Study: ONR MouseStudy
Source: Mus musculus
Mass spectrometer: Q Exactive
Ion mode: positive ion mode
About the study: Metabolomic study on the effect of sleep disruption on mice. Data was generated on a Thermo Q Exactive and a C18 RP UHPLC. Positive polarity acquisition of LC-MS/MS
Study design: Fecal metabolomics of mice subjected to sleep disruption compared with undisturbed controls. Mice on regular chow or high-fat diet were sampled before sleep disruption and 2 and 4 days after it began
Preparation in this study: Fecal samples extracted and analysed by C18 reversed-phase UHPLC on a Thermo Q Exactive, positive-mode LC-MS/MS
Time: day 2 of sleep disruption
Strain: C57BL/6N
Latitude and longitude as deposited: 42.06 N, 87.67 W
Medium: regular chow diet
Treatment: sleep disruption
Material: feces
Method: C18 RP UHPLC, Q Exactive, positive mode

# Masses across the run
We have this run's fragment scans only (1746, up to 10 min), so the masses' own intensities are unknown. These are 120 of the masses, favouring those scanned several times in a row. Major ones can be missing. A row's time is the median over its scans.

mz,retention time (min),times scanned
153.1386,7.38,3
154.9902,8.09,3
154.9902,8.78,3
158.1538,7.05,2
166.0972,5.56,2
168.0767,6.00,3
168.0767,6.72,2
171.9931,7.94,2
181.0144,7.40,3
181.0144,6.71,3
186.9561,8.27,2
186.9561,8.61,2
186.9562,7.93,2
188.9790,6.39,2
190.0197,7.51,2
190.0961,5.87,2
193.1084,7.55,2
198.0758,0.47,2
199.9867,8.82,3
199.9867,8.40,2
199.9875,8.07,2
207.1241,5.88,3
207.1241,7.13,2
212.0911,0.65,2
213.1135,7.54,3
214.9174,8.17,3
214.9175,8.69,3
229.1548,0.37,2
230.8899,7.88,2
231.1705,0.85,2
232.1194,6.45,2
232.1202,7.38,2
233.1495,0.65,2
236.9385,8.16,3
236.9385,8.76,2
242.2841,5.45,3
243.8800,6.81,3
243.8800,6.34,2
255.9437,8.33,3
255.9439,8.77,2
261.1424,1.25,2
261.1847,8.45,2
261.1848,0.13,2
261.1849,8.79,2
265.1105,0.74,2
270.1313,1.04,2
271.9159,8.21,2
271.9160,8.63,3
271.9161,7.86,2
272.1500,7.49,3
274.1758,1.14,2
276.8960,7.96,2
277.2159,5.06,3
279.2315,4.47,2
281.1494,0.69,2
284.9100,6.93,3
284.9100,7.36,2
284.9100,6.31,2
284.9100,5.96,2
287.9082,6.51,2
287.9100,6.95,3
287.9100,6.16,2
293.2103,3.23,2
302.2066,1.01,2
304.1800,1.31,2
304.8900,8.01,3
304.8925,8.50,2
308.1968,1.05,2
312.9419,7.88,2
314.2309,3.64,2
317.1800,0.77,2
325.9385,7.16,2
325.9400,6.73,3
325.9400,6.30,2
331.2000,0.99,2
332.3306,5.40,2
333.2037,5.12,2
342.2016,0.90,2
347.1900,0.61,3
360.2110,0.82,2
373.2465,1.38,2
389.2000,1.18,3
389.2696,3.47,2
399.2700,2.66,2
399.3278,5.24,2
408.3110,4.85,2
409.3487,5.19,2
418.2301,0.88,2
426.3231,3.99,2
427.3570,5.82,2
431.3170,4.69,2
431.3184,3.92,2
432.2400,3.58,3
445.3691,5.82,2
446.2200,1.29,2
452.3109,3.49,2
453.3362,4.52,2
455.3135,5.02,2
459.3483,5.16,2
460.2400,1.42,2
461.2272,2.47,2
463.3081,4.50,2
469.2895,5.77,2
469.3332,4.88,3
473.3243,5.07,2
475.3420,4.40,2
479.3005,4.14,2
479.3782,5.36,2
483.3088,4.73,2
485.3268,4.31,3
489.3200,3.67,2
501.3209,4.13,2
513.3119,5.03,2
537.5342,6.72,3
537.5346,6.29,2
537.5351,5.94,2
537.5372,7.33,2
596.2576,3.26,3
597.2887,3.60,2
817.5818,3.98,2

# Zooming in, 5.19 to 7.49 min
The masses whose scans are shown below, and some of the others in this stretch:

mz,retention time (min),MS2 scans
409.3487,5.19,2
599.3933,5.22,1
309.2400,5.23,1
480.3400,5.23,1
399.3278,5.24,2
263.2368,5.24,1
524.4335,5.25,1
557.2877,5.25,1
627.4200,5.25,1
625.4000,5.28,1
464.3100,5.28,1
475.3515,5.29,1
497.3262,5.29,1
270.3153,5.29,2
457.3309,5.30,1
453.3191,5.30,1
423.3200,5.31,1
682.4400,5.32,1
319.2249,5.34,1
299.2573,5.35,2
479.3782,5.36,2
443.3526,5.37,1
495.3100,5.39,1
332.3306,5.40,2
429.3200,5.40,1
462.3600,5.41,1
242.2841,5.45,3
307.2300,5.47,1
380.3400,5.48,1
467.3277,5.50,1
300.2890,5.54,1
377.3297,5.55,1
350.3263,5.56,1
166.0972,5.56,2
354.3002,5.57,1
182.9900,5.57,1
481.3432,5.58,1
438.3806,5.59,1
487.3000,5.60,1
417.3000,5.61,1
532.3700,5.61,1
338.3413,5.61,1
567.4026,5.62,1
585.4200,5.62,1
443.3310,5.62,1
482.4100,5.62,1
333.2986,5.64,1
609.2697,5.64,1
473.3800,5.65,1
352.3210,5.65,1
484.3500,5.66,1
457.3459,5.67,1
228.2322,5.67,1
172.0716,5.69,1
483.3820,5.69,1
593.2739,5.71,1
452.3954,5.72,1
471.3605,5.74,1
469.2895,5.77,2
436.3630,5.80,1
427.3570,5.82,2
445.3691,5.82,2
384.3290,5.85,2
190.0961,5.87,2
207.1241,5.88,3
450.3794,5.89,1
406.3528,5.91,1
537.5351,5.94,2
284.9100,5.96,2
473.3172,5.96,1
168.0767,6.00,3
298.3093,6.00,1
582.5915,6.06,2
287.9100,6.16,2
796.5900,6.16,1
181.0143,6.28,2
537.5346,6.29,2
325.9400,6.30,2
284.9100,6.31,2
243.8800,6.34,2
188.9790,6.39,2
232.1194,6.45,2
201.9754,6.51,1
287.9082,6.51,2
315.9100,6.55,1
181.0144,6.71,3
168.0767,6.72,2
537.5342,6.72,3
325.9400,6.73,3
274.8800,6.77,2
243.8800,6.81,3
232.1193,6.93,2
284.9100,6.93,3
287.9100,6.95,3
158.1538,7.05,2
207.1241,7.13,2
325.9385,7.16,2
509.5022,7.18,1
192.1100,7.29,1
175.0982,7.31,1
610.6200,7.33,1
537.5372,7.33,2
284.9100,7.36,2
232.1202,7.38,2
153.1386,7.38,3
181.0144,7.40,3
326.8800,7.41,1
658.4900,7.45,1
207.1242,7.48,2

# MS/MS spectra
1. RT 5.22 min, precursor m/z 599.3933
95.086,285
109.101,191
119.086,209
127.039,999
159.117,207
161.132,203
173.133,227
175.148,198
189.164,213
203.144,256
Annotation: C36H55O7+; most likely C36H54O7 as [M+H]+. No structure assigned. Confidence 0.73.
Peak assignments:
  m/z 95.086 C7H11+
  m/z 109.101 C8H13+
  m/z 119.086 C9H11+
  m/z 127.039 C6H7O3+
  m/z 159.117 C12H15+
  m/z 161.132 C12H17+
  m/z 173.133 C13H17+
  m/z 175.148 C13H19+
  m/z 189.164 C14H21+
  m/z 203.144 C14H19O+

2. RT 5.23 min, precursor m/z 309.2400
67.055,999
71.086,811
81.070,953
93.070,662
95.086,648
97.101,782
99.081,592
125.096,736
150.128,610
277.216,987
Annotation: A weak lead: FA 18:3;O methyl ester, C19H32O3, [M+H]+. Confidence 0.62.
Peak assignments:
  m/z 67.055 C5H7+
  m/z 71.086 C5H11+
  m/z 81.070 C6H9+
  m/z 93.070 C7H9+
  m/z 95.086 C7H11+
  m/z 97.101 C7H13+
  m/z 99.081 C6H11O+
  m/z 125.096 C8H13O+ loss of C11H20O2
  m/z 277.216 C18H29O2+ loss of CH4O

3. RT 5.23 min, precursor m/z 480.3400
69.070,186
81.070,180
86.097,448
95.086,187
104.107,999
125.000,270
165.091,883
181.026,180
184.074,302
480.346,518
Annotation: By mass alone: 104.107 C5H14NO+, 95.086 C7H11+, 86.097 C5H12N+, 81.070 C6H9+, 69.070 C5H9+. Often a marker: 104.107 (choline); isomers are possible.

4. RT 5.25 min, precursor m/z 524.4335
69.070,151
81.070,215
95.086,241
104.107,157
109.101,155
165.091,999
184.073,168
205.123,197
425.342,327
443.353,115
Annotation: C31H58NO5+; most likely C31H54O5 as [M+NH4]+. No structure assigned. Confidence 0.80.
Peak assignments:
  m/z 69.070 C5H9+
  m/z 81.070 C6H9+
  m/z 95.086 C7H11+
  m/z 109.101 C8H13+
  m/z 165.091 C10H13O2+
  m/z 205.123 C13H17O2+
  m/z 425.342 C29H45O2+
  m/z 443.353 C29H47O3+

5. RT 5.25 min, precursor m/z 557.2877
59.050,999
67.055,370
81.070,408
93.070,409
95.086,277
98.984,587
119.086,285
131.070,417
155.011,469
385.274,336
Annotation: A weak lead: LPG 22:6, C28H45O9P, [M+H]+. Confidence 0.61.
Peak assignments:
  m/z 59.050 C3H7O+
  m/z 67.055 C5H7+
  m/z 81.070 C6H9+
  m/z 93.070 C7H9+
  m/z 95.086 C7H11+
  m/z 98.984 H4O4P+
  m/z 119.086 C9H11+
  m/z 131.070 C6H11O3+
  m/z 155.011 C3H8O5P+
  m/z 385.274 C25H37O3+ loss of C3H9O6P

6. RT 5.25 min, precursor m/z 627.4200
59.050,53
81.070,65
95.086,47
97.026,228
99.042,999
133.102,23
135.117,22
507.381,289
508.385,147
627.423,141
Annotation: By mass alone: 81.070 C6H9+, 59.050 C3H7O+.

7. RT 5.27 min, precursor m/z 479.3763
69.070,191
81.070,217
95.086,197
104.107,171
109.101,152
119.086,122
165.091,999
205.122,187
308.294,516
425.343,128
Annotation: By mass alone: 119.086 C9H11+, 109.101 C8H13+, 104.107 C5H14NO+, 95.086 C7H11+, 81.070 C6H9+, 69.070 C5H9+. Often a marker: 104.107 (choline); isomers are possible.

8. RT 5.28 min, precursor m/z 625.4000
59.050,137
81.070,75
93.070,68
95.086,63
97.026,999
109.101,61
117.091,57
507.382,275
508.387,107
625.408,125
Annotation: By mass alone: 109.101 C8H13+, 95.086 C7H11+, 93.070 C7H9+, 81.070 C6H9+, 59.050 C3H7O+.

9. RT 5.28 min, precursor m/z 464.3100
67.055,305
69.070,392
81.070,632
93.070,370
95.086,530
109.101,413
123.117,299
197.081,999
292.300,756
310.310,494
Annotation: By mass alone: 123.117 C9H15+, 109.101 C8H13+, 95.086 C7H11+, 93.070 C7H9+, 81.070 C6H9+, 69.070 C5H9+, 67.055 C5H7+.

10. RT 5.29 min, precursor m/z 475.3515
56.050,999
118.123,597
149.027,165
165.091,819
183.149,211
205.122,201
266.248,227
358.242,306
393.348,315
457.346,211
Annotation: By mass alone: 118.123 C6H16NO+, 56.050 C3H6N+. Candidate ion formulas, none certain: C28H47N2O4+, score 0.24.

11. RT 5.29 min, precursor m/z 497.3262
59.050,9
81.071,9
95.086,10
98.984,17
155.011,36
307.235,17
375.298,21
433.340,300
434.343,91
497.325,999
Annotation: Ion formula probably C24H50O8P+. A better scan would help confirm this.

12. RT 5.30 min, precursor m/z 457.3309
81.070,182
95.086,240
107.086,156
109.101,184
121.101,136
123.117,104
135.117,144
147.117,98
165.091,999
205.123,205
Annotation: [M+H]+ of C29H44O4; a weak lead is CC(=CCCC(C)=CCCC1(C)CCc2c(C)c(O)c(C)c(C)c2O1)CCC=C(CO)CO or something close to it. Confidence 0.50.
Peak assignments:
  m/z 81.070 C6H9+
  m/z 95.086 C7H11+
  m/z 107.086 C8H11+
  m/z 109.101 C8H13+
  m/z 121.101 C9H13+
  m/z 123.117 C9H15+
  m/z 135.117 C10H15+
  m/z 147.117 C11H15+
  m/z 165.091 C10H13O2+
  m/z 205.123 C13H17O2+
Possible structures for C29H44O4 [M+H]+ (probability):
  CC(=CCCC(C)=CCCC1(C)CCc2c(C)c(O)c(C)c(C)c2O1)CCC=C(CO)CO, p=15%
  CC(=CCCC1(C)CCc2c(C)c(O)c(C)c(C)c2O1)CCC=C(C)CCCC(C)C(=O)O (in silico), p=5%
  none of these, p=80%

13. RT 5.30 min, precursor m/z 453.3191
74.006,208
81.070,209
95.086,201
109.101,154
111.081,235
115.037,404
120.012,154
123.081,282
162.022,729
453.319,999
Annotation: Ion formula probably C24H46NaO6+. Confidence 0.54.
Peak assignments:
  m/z 81.070 C6H9+
  m/z 95.086 C7H11+
  m/z 109.101 C8H13+
  m/z 111.081 C7H11O+
  m/z 115.037 C3H8NaO3+
  m/z 123.081 C8H11O+
  m/z 453.319 precursor

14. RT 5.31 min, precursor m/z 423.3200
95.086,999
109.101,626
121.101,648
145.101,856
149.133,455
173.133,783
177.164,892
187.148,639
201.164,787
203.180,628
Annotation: By mass alone: 173.133 C13H17+, 149.133 C11H17+, 145.101 C11H13+, 121.101 C9H13+, 109.101 C8H13+, 95.086 C7H11+. Candidate ion formulas, none certain: C24H43N2O4+, score 0.27.

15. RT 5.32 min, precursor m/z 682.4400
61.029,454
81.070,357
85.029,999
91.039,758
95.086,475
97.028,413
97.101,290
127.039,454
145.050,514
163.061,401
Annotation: C33H64NO13+; most likely C33H60O13 as [M+NH4]+. No structure assigned. Confidence 0.91.
Peak assignments:
  m/z 61.029 C2H5O2+
  m/z 81.070 C6H9+
  m/z 85.029 C4H5O2+
  m/z 91.039 C3H7O3+
  m/z 95.086 C7H11+
  m/z 97.028 C5H5O2+
  m/z 97.101 C7H13+
  m/z 127.039 C6H7O3+
  m/z 145.050 C6H9O4+
  m/z 163.061 C6H11O5+

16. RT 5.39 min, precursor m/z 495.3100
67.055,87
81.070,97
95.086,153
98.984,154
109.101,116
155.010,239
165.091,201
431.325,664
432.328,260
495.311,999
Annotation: By mass alone: 109.101 C8H13+, 95.086 C7H11+, 81.070 C6H9+, 67.055 C5H7+.

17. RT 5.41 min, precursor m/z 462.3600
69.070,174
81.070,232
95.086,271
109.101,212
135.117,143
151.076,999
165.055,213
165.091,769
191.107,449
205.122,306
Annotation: C28H48NO4+; most likely C28H44O4 as [M+NH4]+. No structure assigned. Confidence 0.94. Class: Prenol lipids.
Peak assignments:
  m/z 69.070 C5H9+
  m/z 81.070 C6H9+
  m/z 95.086 C7H11+
  m/z 109.101 C8H13+
  m/z 135.117 C10H15+
  m/z 151.076 C9H11O2+
  m/z 165.055 C9H9O3+
  m/z 165.091 C10H13O2+
  m/z 191.107 C12H15O2+
  m/z 205.122 C13H17O2+

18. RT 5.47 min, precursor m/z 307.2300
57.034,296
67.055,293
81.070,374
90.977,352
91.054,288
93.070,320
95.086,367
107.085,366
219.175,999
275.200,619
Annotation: By mass alone: 107.085 C8H11+, 95.086 C7H11+, 93.070 C7H9+, 91.054 C7H7+, 81.070 C6H9+, 67.055 C5H7+, 57.034 C3H5O+. Often a marker: 91.054 (benzyl or tropylium); isomers are possible.

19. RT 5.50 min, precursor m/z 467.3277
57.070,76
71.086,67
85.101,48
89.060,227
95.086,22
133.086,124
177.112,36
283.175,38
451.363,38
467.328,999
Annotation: By mass alone: 133.086 C6H13O3+, 95.086 C7H11+, 89.060 C4H9O2+, 85.101 C6H13+, 71.086 C5H11+, 57.070 C4H9+. Often a marker: 133.086 (polyethylene glycol unit), 89.060 (polyethylene glycol unit); isomers are possible.

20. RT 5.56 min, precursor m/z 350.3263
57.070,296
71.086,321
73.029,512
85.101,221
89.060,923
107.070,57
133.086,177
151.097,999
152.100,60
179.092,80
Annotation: [M+NH4]+ of C19H40O4; a weak lead is 2-[2-(2-tridecoxyethoxy)ethoxy]ethanol, CCCCCCCCCCCCCOCCOCCOCCO or something close to it. Confidence 0.64. Class: Organooxygen compounds.
Peak assignments:
  m/z 57.070 C4H9+
  m/z 71.086 C5H11+
  m/z 73.029 C3H5O2+
  m/z 85.101 C6H13+
  m/z 107.070 C4H11O3+
  m/z 151.097 C6H15O4+ loss of C13H29N

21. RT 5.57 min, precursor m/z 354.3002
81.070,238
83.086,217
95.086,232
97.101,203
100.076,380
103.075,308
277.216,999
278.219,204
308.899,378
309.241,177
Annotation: The ion is C21H40NO3+. Confidence 0.92.
Peak assignments:
  m/z 81.070 C6H9+
  m/z 83.086 C6H11+
  m/z 95.086 C7H11+
  m/z 97.101 C7H13+
  m/z 100.076 C5H10NO+
  m/z 103.075 C5H11O2+
  m/z 277.216 C18H29O2+
  m/z 309.241 C19H33O3+ loss of C2H7N

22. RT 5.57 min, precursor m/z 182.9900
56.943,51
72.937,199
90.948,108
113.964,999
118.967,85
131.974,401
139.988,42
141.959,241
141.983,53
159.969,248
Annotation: Reads as inorganic or metal-containing ion. Confidence 0.80.

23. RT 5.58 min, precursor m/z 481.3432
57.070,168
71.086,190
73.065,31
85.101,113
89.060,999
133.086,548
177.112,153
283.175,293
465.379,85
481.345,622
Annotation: C25H50N2NaO3S+; most likely C25H50N2O3S as [M+Na]+. No structure assigned. Confidence 0.80. Class: Carboxylic acids and derivatives. Another ion of the same compound would help confirm this.
Peak assignments:
  m/z 57.070 C4H9+
  m/z 71.086 C5H11+
  m/z 85.101 C6H13+
  m/z 481.345 precursor

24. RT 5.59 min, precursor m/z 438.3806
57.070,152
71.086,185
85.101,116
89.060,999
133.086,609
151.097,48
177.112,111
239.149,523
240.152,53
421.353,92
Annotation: C23H52NO6+; most likely C23H48O6 as [M+NH4]+. No structure assigned. Confidence 0.87. Class: Organooxygen compounds.
Peak assignments:
  m/z 57.070 C4H9+
  m/z 71.086 C5H11+
  m/z 85.101 C6H13+
  m/z 151.097 C6H15O4+
  m/z 239.149 C10H23O6+ loss of C13H29N
  m/z 421.353 C23H49O6+ loss of NH3
Possible structures for C23H48O6 [M+NH4]+ (probability):
  2-[2-[2-[2-(2-tridecoxyethoxy)ethoxy]ethoxy]ethoxy]ethanol, CCCCCCCCCCCCCOCCOCCOCCOCCOCCO, p=13%
  CCCCCCCCCCCC(C)OCCOCCOCCOCCOCCO (in silico), p=8%
  CCCCCCCC(CCCCC)OCCOCCOCCOCCOCCO, p=3%
  none of these, p=76%

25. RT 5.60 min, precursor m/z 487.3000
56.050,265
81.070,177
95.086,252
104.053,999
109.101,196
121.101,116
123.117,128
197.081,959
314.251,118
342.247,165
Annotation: By mass alone: 123.117 C9H15+, 121.101 C9H13+, 109.101 C8H13+, 95.086 C7H11+, 81.070 C6H9+, 56.050 C3H6N+.

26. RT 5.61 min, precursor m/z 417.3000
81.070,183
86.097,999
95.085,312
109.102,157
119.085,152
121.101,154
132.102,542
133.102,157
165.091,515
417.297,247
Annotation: By mass alone: 133.102 C10H13+, 121.101 C9H13+, 119.085 C9H11+, 109.102 C8H13+, 95.085 C7H11+, 86.097 C5H12N+, 81.070 C6H9+. Often a marker: 86.097 (leucine or isoleucine immonium); isomers are possible.

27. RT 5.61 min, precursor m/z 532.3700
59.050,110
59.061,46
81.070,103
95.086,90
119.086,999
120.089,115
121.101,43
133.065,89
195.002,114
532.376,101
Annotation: By mass alone: 119.086 C9H11+, 95.086 C7H11+, 81.070 C6H9+, 59.050 C3H7O+.

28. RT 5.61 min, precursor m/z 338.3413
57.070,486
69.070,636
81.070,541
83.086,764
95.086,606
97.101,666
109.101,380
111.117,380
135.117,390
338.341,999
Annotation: C22H44NO+; most likely C22H43NO as [M+H]+. No structure assigned. Confidence 0.95.
Peak assignments:
  m/z 57.070 C4H9+
  m/z 69.070 C5H9+
  m/z 81.070 C6H9+
  m/z 83.086 C6H11+
  m/z 95.086 C7H11+
  m/z 97.101 C7H13+
  m/z 109.101 C8H13+
  m/z 111.117 C8H15+
  m/z 135.117 C10H15+
  m/z 338.341 precursor

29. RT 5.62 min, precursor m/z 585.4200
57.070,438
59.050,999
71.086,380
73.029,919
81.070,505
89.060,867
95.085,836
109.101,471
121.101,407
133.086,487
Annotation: By mass alone: 133.086 C6H13O3+, 121.101 C9H13+, 109.101 C8H13+, 95.085 C7H11+, 89.060 C4H9O2+, 81.070 C6H9+, 73.029 C3H5O2+, 71.086 C5H11+, 59.050 C3H7O+, 57.070 C4H9+. Often a marker: 133.086 (polyethylene glycol unit), 89.060 (polyethylene glycol unit); isomers are possible. Candidate ion formulas, none certain: C29H61O11+, score 0.37.

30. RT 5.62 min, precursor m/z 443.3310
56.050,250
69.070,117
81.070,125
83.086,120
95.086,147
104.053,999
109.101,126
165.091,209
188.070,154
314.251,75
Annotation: Probably FA 19:2 amide of methionine, C24H43NO3S, as [M+NH4]+. Confidence 0.75.
Peak assignments:
  m/z 56.050 C3H6N+
  m/z 69.070 C5H9+
  m/z 81.070 C6H9+
  m/z 83.086 C6H11+
  m/z 95.086 C7H11+
  m/z 104.053 C4H10NS+
  m/z 109.101 C8H13+
  m/z 165.091 C10H13O2+
  m/z 314.251 C18H36NOS+ loss of C6H11NO2

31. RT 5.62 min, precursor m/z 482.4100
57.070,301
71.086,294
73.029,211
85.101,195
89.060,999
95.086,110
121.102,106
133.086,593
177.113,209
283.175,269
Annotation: By mass alone: 121.102 C9H13+, 95.086 C7H11+, 89.060 C4H9O2+, 85.101 C6H13+, 73.029 C3H5O2+, 71.086 C5H11+, 57.070 C4H9+. Often a marker: 89.060 (polyethylene glycol unit); isomers are possible.

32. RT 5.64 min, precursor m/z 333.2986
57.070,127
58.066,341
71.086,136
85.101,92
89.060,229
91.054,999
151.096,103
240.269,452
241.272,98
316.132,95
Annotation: Elutes with scan 20, and together they fit one molecule, C19H40O4, as [M+NH4]+ there and [M+H]+ here. So this ion is probably C19H41O4+.
Peak assignments:
  m/z 57.070 C4H9+
  m/z 71.086 C5H11+
  m/z 85.101 C6H13+
  m/z 91.054 C7H7+
  m/z 151.096 C6H15O4+ loss of C13H26
Possible structures for C19H40O4 [M+H]+ (probability):
  2-[2-(2-tridecoxyethoxy)ethoxy]ethanol, CCCCCCCCCCCCCOCCOCCOCCO, p=45%
  2-[2-[2-(11-methyldodecoxy)ethoxy]ethoxy]ethanol, CC(C)CCCCCCCCCCOCCOCCOCCO, p=5%
  none of these, p=50%

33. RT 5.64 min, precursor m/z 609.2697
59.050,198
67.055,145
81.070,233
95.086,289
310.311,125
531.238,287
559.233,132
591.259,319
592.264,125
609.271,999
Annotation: C35H37N4O6+; most likely C35H36N4O6 as [M+H]+. No structure assigned. A better scan would help confirm this. Confidence 0.86.
Peak assignments:
  m/z 59.050 C3H7O+
  m/z 67.055 C5H7+
  m/z 81.070 C6H9+
  m/z 95.086 C7H11+
  m/z 531.238 C33H31N4O3+ loss of C2H6O3
  m/z 559.233 C34H31N4O4+
  m/z 591.259 C35H35N4O5+ loss of H2O
  m/z 609.271 precursor

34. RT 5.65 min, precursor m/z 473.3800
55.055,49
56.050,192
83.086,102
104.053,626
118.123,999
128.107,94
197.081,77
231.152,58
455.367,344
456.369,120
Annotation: By mass alone: 118.123 C6H16NO+, 83.086 C6H11+, 56.050 C3H6N+.

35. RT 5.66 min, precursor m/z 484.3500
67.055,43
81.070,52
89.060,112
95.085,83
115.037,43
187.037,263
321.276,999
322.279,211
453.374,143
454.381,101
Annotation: By mass alone: 95.085 C7H11+, 89.060 C4H9O2+, 81.070 C6H9+.

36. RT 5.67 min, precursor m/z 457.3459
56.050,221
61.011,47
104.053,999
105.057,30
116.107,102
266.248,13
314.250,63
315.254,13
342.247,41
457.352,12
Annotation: C25H49N2O3S+; most likely C25H48N2O3S as [M+H]+. No structure assigned. Confidence 0.91. Class: Carboxylic acids and derivatives.
Peak assignments:
  m/z 56.050 C3H6N+
  m/z 61.011 C2H5S+
  m/z 104.053 C4H10NS+
  m/z 116.107 C6H14NO+
  m/z 314.250 C18H36NOS+ loss of C7H13NO2
  m/z 342.247 C19H36NO2S+ loss of C6H13NO

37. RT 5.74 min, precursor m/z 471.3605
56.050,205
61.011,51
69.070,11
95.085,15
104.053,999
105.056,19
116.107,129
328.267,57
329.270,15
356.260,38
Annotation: By mass alone: 56.050 C3H6N+. Candidate ion formulas, none certain: C26H51N2O3S+, score 0.50.

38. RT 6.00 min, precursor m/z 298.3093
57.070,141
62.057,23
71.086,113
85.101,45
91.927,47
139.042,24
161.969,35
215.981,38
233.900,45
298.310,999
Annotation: The ion is C19H40NO+. Confidence 1.00.
Peak assignments:
  m/z 57.070 C4H9+
  m/z 71.086 C5H11+
  m/z 85.101 C6H13+
  m/z 298.310 precursor

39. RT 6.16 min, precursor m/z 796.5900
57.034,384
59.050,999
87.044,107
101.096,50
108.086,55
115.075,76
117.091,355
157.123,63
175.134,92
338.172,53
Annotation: By mass alone: 157.123 C9H17O2+, 87.044 C4H7O2+, 59.050 C3H7O+, 57.034 C3H5O+.

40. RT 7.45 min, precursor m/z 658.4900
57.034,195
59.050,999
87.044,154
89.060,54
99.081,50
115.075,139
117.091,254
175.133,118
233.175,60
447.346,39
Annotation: Candidate ion formulas, none certain: C36H68NO9+, score 0.57. Assuming C36H68NO9+: fragment formulas: 233.175 C12H25O4+, 175.133 C9H19O3+, 117.091 C6H13O2+, 115.075 C6H11O2+, 99.081 C6H11O+, 87.044 C4H7O2+, 59.050 C3H7O+, 57.034 C3H5O+.

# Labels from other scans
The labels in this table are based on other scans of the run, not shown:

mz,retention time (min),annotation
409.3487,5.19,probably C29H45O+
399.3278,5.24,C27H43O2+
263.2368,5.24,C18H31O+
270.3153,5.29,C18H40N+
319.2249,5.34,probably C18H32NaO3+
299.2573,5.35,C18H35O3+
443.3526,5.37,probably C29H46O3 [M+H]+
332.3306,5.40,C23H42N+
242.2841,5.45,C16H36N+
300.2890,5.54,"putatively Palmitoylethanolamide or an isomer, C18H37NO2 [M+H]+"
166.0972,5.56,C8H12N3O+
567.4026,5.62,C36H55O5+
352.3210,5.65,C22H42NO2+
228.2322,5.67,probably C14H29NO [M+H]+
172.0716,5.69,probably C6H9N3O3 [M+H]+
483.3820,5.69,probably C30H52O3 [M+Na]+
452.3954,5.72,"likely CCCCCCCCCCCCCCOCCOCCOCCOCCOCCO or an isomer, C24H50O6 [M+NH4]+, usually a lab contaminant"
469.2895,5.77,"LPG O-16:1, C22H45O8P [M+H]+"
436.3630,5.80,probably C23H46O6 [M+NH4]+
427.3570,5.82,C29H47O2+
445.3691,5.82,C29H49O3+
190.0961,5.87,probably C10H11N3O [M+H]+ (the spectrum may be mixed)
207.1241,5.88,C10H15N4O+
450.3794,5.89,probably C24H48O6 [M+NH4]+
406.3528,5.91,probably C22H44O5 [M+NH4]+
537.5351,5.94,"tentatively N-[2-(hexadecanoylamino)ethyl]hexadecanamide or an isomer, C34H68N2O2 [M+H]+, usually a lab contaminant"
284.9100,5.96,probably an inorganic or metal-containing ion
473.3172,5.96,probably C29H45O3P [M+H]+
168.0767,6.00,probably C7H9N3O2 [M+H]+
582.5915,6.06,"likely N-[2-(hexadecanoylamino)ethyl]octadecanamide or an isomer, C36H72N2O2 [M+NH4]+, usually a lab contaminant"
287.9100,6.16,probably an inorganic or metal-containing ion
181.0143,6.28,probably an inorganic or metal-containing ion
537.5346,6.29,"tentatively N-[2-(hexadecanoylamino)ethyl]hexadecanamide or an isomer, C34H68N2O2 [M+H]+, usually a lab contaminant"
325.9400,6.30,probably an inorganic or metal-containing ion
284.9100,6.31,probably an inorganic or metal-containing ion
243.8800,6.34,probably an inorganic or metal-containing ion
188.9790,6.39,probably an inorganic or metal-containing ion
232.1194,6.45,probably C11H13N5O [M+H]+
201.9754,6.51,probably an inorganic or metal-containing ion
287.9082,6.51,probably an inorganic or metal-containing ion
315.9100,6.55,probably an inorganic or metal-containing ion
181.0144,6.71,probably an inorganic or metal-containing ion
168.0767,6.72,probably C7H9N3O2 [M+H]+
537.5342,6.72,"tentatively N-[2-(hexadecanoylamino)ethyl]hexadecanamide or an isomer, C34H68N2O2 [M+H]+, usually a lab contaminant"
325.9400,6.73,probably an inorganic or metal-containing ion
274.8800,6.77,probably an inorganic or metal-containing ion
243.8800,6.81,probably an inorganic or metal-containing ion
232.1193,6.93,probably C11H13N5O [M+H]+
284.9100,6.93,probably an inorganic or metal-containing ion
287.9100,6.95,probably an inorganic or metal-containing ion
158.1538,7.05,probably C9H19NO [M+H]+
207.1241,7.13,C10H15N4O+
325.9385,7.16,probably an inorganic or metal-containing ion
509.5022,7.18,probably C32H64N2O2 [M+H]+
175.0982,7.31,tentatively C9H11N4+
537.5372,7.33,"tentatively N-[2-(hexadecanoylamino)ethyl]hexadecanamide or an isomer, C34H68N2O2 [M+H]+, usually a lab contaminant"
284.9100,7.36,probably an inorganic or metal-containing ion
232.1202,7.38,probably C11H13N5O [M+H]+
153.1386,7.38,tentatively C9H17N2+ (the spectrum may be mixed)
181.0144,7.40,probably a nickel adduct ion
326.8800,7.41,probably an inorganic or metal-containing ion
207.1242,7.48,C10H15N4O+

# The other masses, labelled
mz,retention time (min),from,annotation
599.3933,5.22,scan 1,probably C36H54O7 [M+H]+
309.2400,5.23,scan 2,"tentatively FA 18:3;O methyl ester, C19H32O3 [M+H]+"
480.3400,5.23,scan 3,unassigned
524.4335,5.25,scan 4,probably C31H54O5 [M+NH4]+
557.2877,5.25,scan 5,"tentatively LPG 22:6, C28H45O9P [M+H]+"
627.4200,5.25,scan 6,unassigned
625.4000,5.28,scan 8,unassigned
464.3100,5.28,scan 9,unassigned
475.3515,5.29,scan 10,unassigned
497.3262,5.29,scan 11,tentatively C24H50O8P+
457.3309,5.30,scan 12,"tentatively CC(=CCCC(C)=CCCC1(C)CCc2c(C)c(O)c(C)c(C)c2O1)CCC=C(CO)CO or an isomer, C29H44O4 [M+H]+"
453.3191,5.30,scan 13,tentatively C24H46NaO6+
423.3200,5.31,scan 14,unassigned
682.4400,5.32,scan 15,probably C33H60O13 [M+NH4]+
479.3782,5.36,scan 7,unassigned
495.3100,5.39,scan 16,unassigned
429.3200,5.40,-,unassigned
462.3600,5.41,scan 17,probably C28H44O4 [M+NH4]+
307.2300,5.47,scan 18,unassigned
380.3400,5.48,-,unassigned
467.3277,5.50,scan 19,unassigned
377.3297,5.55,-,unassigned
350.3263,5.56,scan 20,"tentatively 2-[2-(2-tridecoxyethoxy)ethoxy]ethanol or an isomer, C19H40O4 [M+NH4]+, usually a lab contaminant"
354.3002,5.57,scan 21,C21H40NO3+
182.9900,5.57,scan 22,probably an inorganic or metal-containing ion
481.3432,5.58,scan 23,probably C25H50N2O3S [M+Na]+
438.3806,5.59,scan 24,probably C23H48O6 [M+NH4]+
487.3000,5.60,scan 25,unassigned
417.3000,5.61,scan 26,unassigned
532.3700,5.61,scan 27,unassigned
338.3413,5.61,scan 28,probably C22H43NO [M+H]+
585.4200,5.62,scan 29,unassigned
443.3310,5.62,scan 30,"likely FA 19:2 amide of methionine, C24H43NO3S [M+NH4]+"
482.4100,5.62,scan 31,unassigned
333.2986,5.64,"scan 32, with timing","probably [M+H]+ of the molecule that gives 350.3263 (tentatively 2-[2-(2-tridecoxyethoxy)ethoxy]ethanol or an isomer), usually a lab contaminant"
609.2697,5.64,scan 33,probably C35H36N4O6 [M+H]+
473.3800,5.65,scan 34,unassigned
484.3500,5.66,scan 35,unassigned
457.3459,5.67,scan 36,probably C25H48N2O3S [M+H]+
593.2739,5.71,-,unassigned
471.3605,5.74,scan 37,unassigned
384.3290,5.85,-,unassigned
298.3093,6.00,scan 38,C19H40NO+
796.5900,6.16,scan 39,unassigned
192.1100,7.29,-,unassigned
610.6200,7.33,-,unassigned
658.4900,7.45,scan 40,unassigned

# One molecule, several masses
- At 5.56 min, 2 masses probably come from one molecule, tentatively 2-[2-(2-tridecoxyethoxy)ethoxy]ethanol or an isomer (C19H40O4), usually a lab contaminant: 350.3263 [M+NH4]+ and 333.2986 [M+H]+.